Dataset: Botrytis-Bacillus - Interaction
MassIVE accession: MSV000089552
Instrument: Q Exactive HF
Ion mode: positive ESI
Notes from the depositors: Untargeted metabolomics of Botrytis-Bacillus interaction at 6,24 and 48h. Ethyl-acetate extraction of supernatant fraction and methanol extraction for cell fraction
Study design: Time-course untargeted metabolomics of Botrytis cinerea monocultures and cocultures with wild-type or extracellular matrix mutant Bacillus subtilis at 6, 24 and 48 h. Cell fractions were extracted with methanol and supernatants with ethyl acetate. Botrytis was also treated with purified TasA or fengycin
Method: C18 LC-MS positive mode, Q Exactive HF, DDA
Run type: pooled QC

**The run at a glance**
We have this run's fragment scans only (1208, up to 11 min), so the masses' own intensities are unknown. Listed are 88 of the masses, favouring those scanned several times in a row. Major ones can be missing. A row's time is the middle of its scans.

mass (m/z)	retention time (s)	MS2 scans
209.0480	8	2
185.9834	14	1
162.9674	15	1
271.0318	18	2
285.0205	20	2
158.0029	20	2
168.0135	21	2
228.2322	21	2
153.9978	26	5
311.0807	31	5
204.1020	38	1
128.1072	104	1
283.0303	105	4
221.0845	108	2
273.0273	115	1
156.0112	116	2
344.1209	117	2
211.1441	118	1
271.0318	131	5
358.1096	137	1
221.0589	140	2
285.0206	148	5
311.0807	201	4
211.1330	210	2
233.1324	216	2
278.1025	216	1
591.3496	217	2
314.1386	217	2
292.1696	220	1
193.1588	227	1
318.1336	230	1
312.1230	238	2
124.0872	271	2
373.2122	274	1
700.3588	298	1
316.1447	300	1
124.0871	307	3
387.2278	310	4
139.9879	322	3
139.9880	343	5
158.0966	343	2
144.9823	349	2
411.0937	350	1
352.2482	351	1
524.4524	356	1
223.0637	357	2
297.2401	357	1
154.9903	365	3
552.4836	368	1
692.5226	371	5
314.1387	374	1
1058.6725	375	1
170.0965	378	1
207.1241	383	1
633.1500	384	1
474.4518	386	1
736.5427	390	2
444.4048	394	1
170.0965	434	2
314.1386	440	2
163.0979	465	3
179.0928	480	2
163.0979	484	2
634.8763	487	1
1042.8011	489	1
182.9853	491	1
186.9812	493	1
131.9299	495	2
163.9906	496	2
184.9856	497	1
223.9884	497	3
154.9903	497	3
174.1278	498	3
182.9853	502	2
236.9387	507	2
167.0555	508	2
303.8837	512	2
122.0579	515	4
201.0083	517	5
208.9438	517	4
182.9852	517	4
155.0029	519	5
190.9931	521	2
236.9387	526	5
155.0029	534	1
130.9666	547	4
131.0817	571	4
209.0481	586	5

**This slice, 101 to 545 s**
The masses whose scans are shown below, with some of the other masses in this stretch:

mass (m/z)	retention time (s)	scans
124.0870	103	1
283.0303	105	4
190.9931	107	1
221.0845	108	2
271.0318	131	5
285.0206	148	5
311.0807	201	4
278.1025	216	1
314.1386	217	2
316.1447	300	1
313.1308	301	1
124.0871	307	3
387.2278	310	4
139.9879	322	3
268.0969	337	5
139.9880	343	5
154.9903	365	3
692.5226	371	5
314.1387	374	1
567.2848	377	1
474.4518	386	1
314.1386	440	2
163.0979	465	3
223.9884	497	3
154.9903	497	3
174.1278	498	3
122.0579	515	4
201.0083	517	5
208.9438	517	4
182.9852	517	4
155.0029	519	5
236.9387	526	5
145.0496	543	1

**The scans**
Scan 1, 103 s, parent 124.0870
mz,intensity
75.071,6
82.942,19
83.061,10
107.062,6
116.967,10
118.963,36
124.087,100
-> Composition C6H10N3+; not identified further.

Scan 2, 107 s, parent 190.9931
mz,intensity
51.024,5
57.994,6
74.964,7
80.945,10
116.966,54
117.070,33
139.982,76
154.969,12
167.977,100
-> Likely inorganic or metal-containing ion.

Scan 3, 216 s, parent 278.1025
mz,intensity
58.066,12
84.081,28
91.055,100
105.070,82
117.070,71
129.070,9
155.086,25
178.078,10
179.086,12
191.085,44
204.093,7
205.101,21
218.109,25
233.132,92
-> Fragments with one fitting formula: 129.070 C10H9+, 117.070 C9H9+, 105.070 C8H9+, 91.055 C7H7+, 84.081 C5H10N+. Often a marker: 91.055 (benzyl or tropylium), 84.081 (lysine or pipecolate immonium); isomers are possible.

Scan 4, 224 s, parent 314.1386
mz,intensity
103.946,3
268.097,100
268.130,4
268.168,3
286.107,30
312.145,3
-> Likely Coumarin 314, CCOC(=O)c1cc2cc3c4c(c2oc1=O)CCCN4CCC3 or a close isomer (C18H19NO4, [M+H]+).
Candidates for C18H19NO4 [M+H]+, with the chance of each:
Coumarin 314, CCOC(=O)c1cc2cc3c4c(c2oc1=O)CCCN4CCC3 0.41
other 0.59
Fragment ions:
268.097: C16H14NO3+ loss of C2H6O

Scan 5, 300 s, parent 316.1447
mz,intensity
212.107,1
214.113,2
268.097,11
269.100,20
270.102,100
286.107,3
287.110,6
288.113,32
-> Ion formula probably C18H20NO4+. The selected precursor is its M+2 isotope peak.

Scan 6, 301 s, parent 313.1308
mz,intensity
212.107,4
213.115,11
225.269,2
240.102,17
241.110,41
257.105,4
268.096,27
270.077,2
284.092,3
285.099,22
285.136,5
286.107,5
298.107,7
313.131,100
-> Neutral losses: CO to 285.136, C2H4 to 285.099.

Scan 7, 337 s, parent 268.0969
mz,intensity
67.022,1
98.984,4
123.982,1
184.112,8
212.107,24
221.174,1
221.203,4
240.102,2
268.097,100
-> Composition C16H14NO3+; not identified further. Class: Coumarins and derivatives.
Fragment ions:
184.112: C13H14N+ loss of C3O3
212.107: C14H14NO+ loss of C2O2
240.102: C15H14NO2+ loss of CO
268.097: C16H14NO3+ (precursor)

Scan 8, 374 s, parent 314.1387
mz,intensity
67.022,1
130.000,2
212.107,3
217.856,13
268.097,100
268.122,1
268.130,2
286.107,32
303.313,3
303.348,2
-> [M+H]+ of C18H19NO4; best candidate, uncertain: Coumarin 314, CCOC(=O)c1cc2cc3c4c(c2oc1=O)CCCN4CCC3. Class: Coumarins and derivatives.
Candidates for C18H19NO4 [M+H]+, with the chance of each:
Coumarin 314, CCOC(=O)c1cc2cc3c4c(c2oc1=O)CCCN4CCC3 0.67
other 0.33
Fragment ions:
268.097: C16H14NO3+ loss of C2H6O
286.107: C16H16NO4+ loss of C2H4

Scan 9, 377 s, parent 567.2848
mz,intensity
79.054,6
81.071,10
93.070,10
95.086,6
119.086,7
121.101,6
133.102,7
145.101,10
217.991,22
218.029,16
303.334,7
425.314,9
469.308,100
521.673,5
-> Likely formula C31H45O6P ([M+Na]+, ion C31H45NaO6P+). Class: Macrolides and analogues.
Candidates for C31H45O6P [M+Na]+, with the chance of each:
Difficidin, C=CC=C(C)CCC1CC=CC=C(C)C(OP(=O)(O)O)CCCC=CC=CC=CCC(C)C(=C)CC(=O)O1 0.39
C=CC=C(C)CCC1CC=CC=C(C)C(OP(=O)(O)O)CCC=CC=CC=CCCC(C)C(=C)CC(=O)O1 0.04
other 0.57
Fragment ions:
79.054: C6H7+
81.071: C6H9+
93.070: C7H9+
95.086: C7H11+
119.086: C9H11+
121.101: C9H13+
133.102: C10H13+
145.101: C11H13+
469.308: C31H42NaO2+ loss of H3PO4

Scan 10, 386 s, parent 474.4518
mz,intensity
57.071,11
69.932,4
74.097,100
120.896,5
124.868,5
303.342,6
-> Ion formula probably C28H60NO4+. Class: Glycerolipids. This scan alone may not settle the call.
Fragment ions:
57.071: C4H9+

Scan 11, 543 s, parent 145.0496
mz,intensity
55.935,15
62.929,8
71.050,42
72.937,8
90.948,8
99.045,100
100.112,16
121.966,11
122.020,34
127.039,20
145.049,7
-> Composition C6H9O4+; not identified further. This scan alone may not settle the call.
Fragment ions:
71.050: C4H7O+ loss of C2H2O3
99.045: C5H7O2+ loss of CH2O2
127.039: C6H7O3+ loss of H2O
145.049: C6H9O4+ (precursor)

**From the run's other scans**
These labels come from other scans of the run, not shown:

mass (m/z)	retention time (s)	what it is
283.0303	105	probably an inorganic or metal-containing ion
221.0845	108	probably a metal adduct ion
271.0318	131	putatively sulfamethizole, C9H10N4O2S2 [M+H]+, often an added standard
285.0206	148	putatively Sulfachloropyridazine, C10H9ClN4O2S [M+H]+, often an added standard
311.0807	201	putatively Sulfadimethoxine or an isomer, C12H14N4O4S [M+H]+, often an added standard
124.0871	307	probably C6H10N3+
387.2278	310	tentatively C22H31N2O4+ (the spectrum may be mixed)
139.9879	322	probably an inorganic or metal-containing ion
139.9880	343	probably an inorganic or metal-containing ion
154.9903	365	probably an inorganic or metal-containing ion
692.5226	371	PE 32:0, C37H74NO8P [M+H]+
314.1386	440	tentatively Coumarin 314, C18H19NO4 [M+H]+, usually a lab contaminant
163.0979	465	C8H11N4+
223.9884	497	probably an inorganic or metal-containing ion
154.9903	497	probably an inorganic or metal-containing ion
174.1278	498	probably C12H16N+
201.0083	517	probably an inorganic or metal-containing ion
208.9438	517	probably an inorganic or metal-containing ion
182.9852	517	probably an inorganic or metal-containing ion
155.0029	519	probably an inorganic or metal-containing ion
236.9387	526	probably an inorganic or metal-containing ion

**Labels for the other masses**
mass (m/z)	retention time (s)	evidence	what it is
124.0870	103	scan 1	probably C6H10N3+
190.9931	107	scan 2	probably an inorganic or metal-containing ion
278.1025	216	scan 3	not assigned
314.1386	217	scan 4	likely Coumarin 314 or an isomer, C18H19NO4 [M+H]+, usually a lab contaminant
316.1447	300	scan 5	perhaps an isotope peak of C18H20NO4+
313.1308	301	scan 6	not assigned
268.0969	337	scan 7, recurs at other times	C16H14NO3+ (perhaps background, or a peak's tail)
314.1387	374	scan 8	tentatively Coumarin 314, C18H19NO4 [M+H]+, usually a lab contaminant
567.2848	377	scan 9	probably C31H45O6P [M+Na]+
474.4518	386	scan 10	tentatively C28H60NO4+
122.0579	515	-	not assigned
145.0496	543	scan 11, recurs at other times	probably C6H9O4+ (perhaps background, or a peak's tail)